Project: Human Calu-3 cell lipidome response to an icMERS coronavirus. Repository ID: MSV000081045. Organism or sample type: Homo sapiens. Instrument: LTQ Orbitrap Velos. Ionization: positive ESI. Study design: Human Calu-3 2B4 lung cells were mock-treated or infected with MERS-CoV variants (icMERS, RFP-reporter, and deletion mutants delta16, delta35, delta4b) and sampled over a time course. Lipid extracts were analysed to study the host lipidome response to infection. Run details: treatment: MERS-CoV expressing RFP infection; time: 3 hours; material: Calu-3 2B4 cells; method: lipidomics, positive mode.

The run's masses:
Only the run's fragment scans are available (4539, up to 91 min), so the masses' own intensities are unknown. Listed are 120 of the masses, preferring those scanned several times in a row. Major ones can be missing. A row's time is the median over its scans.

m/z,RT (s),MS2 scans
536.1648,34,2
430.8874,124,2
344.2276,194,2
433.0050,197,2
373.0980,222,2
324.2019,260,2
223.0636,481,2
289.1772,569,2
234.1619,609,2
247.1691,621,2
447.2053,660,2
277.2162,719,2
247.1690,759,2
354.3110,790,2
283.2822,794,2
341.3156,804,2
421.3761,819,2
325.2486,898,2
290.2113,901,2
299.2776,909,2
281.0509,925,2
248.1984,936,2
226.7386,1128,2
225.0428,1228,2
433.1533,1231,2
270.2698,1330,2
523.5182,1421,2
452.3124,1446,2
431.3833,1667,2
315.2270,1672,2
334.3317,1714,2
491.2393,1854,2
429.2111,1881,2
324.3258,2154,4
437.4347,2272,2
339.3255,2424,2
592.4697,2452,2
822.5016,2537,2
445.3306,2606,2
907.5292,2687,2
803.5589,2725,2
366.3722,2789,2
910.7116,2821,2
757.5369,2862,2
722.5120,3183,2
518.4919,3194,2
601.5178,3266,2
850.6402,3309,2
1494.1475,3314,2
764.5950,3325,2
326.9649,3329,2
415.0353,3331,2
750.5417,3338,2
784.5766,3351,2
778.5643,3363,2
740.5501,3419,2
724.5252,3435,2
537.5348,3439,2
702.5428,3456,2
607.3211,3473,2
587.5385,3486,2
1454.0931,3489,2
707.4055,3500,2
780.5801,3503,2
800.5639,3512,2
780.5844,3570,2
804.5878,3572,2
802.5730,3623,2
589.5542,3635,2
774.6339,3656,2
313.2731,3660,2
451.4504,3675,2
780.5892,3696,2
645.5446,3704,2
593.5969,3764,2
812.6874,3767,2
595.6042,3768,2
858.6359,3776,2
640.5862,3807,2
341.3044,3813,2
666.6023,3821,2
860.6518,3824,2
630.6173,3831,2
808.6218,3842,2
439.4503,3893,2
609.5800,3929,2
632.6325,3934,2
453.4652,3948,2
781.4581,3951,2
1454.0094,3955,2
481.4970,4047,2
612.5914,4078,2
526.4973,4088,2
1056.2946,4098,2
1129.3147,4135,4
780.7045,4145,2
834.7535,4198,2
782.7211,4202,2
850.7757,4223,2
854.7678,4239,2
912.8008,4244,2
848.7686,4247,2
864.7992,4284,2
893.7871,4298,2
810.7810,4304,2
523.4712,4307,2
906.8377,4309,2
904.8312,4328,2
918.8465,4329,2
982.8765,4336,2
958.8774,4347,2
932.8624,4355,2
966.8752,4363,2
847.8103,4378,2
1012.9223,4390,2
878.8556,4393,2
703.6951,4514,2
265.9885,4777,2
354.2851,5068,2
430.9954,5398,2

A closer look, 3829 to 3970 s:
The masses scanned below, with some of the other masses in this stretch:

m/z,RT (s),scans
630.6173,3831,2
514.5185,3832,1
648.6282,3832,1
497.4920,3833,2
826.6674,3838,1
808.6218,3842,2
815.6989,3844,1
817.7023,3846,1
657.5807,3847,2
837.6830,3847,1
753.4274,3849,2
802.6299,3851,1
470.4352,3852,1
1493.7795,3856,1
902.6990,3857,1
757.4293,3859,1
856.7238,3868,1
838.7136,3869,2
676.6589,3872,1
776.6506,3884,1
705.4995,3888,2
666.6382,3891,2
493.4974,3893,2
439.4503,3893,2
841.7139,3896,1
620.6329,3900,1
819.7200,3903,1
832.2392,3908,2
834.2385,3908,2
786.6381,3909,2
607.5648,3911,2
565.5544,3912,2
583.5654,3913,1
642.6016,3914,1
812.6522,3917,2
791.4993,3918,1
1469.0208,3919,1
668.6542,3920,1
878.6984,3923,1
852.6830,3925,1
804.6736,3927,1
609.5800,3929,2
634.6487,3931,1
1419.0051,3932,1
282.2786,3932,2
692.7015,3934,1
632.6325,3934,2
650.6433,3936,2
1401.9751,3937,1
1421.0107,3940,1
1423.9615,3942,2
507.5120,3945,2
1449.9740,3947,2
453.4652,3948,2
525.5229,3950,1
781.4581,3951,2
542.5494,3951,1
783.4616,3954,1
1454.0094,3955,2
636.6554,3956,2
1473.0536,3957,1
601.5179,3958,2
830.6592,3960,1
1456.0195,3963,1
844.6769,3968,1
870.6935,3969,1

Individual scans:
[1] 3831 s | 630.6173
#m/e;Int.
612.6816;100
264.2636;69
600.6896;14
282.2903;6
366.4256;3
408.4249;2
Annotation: Ion formula C42H80NO2+; adduct and structure open. A better scan would help confirm this. Some main peaks are unassigned, so the spectrum may be mixed.

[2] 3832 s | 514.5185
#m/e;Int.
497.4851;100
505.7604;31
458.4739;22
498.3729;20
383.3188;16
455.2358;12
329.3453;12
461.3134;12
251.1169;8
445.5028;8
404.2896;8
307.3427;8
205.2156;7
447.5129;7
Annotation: Tentative composition C32H68NO3+. A better scan would help confirm this.

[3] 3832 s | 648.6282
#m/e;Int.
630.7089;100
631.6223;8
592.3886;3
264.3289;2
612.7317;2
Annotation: Tentative composition C42H82NO3+. A better scan would help confirm this. Some main peaks are unassigned, so the spectrum may be mixed.

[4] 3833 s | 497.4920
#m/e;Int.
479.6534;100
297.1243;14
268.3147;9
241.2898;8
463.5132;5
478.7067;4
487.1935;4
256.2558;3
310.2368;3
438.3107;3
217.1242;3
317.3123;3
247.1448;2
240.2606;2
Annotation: Tentative composition C32H65O3+. A better scan would help confirm this. Some main peaks are unassigned, so the spectrum may be mixed.

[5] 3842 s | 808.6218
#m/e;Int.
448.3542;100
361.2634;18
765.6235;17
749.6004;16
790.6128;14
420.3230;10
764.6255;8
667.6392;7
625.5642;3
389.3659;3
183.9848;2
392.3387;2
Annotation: Ion formula C47H87NO7P+; adduct and structure open. Estimated probability 0.97. Class: Glycerophospholipids. A better scan would help confirm this.
Annotated peaks: m/z 790.6128 C47H85NO6P+; m/z 667.6392 C46H83O2+; m/z 448.3542 C24H51NO4P+; m/z 420.3230 C22H47NO4P+

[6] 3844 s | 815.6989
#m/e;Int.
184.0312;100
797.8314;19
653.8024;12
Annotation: Probably SM 42:1;O2, C47H95N2O6P, as [M+H]+. Estimated probability 0.81.

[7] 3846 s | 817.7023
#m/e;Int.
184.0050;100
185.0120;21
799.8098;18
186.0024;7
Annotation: Tentative composition C47H96N2O6P+. The selected precursor is its M+2 isotope peak.

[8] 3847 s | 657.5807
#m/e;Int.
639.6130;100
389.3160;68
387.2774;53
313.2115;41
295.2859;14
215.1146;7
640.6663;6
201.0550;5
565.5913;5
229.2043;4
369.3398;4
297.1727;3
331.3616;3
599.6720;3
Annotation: Ion formula C43H77O4+; adduct and structure open. A better scan would help confirm this. Some main peaks are unassigned, so the spectrum may be mixed.

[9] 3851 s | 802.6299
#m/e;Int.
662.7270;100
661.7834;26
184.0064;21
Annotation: Ion formula C45H89NO8P+; adduct and structure open. A better scan would help confirm this. Some main peaks are unassigned, so the spectrum may be mixed.

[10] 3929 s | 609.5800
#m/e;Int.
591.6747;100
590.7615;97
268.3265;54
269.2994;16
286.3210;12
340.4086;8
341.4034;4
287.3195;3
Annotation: Likely inorganic or metal-containing ion. A better scan would help confirm this. Estimated probability 0.78.

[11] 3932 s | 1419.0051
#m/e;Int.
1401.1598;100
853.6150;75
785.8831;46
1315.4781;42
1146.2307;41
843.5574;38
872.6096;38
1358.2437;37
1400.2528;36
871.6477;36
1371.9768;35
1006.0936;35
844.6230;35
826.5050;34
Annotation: Tentative composition C77H146NO17P2+. Some main peaks are unassigned, so the spectrum may be mixed.

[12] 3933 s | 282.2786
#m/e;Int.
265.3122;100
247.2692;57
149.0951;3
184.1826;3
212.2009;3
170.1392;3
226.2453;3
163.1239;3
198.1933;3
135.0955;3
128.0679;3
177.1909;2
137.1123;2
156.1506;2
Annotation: Tentative composition C18H36NO+. Some main peaks are unassigned, so the spectrum may be mixed.

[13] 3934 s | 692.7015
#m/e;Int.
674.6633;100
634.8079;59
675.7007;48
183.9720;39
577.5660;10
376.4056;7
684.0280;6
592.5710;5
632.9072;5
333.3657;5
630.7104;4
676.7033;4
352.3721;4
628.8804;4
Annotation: Likely inorganic or metal-containing ion. Estimated probability 0.65.

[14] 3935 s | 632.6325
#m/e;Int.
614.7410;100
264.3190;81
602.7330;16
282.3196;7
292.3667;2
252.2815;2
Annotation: Ion formula C42H82NO2+; adduct and structure open. A better scan would help confirm this. Some main peaks are unassigned, so the spectrum may be mixed.

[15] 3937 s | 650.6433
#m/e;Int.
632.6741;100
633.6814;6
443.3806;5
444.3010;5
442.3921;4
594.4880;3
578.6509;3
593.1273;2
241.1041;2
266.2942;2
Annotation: Ion formula C42H84NO3+; adduct and structure open. A better scan would help confirm this.

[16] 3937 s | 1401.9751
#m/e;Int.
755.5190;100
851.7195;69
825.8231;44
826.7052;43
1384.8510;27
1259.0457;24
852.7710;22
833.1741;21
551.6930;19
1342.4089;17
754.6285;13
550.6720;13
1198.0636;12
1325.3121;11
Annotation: Tentative composition C77H143O17P2+. This ion alone may not settle the call. Some main peaks are unassigned, so the spectrum may be mixed.

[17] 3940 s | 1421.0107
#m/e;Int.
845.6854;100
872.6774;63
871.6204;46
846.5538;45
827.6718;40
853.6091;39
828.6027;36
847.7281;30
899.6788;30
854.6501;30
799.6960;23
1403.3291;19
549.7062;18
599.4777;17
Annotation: Tentative composition C77H146NO17P2+. The selected precursor is its M+2 isotope peak.

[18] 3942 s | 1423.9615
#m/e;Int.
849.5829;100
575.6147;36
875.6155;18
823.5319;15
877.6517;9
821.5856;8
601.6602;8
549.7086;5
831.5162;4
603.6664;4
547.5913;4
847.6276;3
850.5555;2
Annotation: Tentative composition C77H142NaO17P2+. A better scan would help confirm this. Some main peaks are unassigned, so the spectrum may be mixed.

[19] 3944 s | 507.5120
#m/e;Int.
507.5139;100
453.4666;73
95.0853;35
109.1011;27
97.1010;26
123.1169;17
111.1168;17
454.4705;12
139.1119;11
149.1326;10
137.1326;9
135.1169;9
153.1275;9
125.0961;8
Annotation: Tentative composition C34H67O2+. Estimated probability 0.52.
Annotated peaks: m/z 507.5139 C34H67O2+ (precursor); m/z 453.4666 C30H61O2+; m/z 153.1275 C10H17O+; m/z 149.1326 C11H17+; m/z 139.1119 C9H15O+; m/z 137.1326 C10H17+; m/z 135.1169 C10H15+; m/z 125.0961 C8H13O+; m/z 123.1169 C9H15+; m/z 111.1168 C8H15+; m/z 109.1011 C8H13+; m/z 97.1010 C7H13+; m/z 95.0853 C7H11+

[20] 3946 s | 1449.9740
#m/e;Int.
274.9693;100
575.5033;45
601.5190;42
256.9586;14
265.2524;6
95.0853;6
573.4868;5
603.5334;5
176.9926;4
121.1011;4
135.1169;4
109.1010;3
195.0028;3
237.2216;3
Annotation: Tentative composition C79H144NaO17P2+. Estimated probability 0.64.
Annotated peaks: m/z 274.9693 C3H10NaO9P2+; m/z 265.2524 C18H33O+; m/z 256.9586 C3H8NaO8P2+; m/z 176.9926 C3H7NaO5P+; m/z 95.0853 C7H11+

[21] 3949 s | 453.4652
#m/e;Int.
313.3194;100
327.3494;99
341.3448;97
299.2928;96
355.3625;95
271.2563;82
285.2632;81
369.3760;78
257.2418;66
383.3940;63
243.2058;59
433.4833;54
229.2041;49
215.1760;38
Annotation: Tentative composition C30H61O2+. A better scan would help confirm this. Some main peaks are unassigned, so the spectrum may be mixed.

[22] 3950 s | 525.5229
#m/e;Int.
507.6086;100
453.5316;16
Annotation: Likely inorganic or metal-containing ion. Estimated probability 0.65.

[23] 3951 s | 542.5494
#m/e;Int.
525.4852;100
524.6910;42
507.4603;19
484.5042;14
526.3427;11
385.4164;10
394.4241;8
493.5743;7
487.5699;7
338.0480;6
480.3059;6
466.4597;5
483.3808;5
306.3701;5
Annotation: Tentative composition C34H72NO3+. A better scan would help confirm this. Some main peaks are unassigned, so the spectrum may be mixed.

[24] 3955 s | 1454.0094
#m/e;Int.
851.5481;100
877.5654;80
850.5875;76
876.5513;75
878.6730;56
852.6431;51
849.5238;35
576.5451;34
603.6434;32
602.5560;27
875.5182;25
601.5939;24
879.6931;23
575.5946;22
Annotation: Tentative composition C81H147O17P2+. This ion alone may not settle the call. Some main peaks are unassigned, so the spectrum may be mixed.

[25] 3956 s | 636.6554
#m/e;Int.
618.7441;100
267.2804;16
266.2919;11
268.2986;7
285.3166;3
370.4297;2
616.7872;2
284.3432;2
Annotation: Likely inorganic or metal-containing ion. A better scan would help confirm this. Estimated probability 0.78.

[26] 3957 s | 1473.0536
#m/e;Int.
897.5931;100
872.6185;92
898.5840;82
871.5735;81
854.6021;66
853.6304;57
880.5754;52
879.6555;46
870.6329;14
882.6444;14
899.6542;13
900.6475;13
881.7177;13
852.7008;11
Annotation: Tentative composition C81H152NO17P2+. A better scan would help confirm this. Some main peaks are unassigned, so the spectrum may be mixed.

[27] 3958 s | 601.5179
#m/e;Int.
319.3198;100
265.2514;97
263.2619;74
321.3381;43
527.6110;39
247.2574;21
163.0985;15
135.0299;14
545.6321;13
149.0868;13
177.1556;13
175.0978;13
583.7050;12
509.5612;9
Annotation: Tentative composition C39H69O4+. A better scan would help confirm this.

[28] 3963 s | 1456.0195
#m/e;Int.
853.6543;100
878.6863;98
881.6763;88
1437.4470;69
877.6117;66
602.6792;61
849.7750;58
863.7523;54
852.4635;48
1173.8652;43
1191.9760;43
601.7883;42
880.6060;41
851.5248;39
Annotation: Tentative composition C81H149O17P2+. This ion alone may not settle the call. Some main peaks are unassigned, so the spectrum may be mixed.

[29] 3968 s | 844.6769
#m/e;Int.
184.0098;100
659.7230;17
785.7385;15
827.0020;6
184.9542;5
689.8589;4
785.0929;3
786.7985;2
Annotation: Tentative composition C48H95NO8P+. A better scan would help confirm this.

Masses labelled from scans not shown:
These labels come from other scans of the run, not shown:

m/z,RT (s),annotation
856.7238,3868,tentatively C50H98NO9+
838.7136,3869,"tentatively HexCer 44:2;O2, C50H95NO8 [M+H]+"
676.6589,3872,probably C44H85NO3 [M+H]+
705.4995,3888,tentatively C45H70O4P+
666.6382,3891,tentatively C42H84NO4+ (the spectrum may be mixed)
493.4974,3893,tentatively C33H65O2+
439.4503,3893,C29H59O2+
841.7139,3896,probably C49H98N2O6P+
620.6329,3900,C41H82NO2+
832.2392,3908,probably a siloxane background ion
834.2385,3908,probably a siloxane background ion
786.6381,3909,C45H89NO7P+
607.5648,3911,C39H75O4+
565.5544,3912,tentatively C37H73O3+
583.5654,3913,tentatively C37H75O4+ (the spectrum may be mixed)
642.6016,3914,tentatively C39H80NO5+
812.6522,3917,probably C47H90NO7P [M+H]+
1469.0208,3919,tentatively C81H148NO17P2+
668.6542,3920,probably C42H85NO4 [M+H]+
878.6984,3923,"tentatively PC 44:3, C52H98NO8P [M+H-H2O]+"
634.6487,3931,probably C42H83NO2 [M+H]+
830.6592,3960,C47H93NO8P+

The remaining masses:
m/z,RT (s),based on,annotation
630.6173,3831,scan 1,probably C42H80NO2+ (the spectrum may be mixed)
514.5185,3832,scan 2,tentatively C32H68NO3+
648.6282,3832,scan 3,tentatively C42H82NO3+ (the spectrum may be mixed)
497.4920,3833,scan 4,tentatively C32H65O3+ (the spectrum may be mixed)
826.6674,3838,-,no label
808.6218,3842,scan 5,probably C47H87NO7P+
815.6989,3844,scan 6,"likely SM 42:1;O2, C47H95N2O6P [M+H]+"
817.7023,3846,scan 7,perhaps an isotope peak of C47H96N2O6P+
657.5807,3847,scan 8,probably C43H77O4+ (the spectrum may be mixed)
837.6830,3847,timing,probably [M+Na]+ of the molecule that gives 815.6989 (likely SM 42:1;O2)
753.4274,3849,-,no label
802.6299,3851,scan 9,probably C45H89NO8P+ (the spectrum may be mixed)
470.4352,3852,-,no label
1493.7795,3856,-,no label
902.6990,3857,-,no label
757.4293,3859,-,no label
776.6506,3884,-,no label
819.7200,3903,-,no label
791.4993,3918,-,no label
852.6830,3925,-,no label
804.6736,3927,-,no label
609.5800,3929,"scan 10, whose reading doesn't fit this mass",no label
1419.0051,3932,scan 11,tentatively C77H146NO17P2+ (the spectrum may be mixed)
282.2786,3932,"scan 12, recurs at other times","tentatively C18H36NO+ (the spectrum may be mixed) (perhaps background, or a peak's tail)"
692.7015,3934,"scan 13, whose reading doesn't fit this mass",no label
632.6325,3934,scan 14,probably C42H82NO2+ (the spectrum may be mixed)
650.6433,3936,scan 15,probably C42H84NO3+
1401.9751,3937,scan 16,tentatively C77H143O17P2+ (the spectrum may be mixed)
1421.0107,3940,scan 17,perhaps an isotope peak of C77H146NO17P2+
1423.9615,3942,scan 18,tentatively C77H142NaO17P2+ (the spectrum may be mixed)
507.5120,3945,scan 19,tentatively C34H67O2+
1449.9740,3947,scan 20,tentatively C79H144NaO17P2+
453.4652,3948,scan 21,tentatively C30H61O2+ (the spectrum may be mixed)
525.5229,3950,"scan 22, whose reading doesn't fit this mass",no label
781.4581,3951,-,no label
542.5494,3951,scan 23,tentatively C34H72NO3+ (the spectrum may be mixed)
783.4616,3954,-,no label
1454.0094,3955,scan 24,tentatively C81H147O17P2+ (the spectrum may be mixed)
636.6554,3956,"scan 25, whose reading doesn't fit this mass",no label
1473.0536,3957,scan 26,tentatively C81H152NO17P2+ (the spectrum may be mixed)
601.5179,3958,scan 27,tentatively C39H69O4+
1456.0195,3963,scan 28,tentatively C81H149O17P2+ (the spectrum may be mixed)
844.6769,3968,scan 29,tentatively C48H95NO8P+
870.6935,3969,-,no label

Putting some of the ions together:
- At 3844 s, 2 masses probably come from one molecule, likely SM 42:1;O2 (C47H95N2O6P): 815.6989 [M+H]+ and 837.6830 [M+Na]+.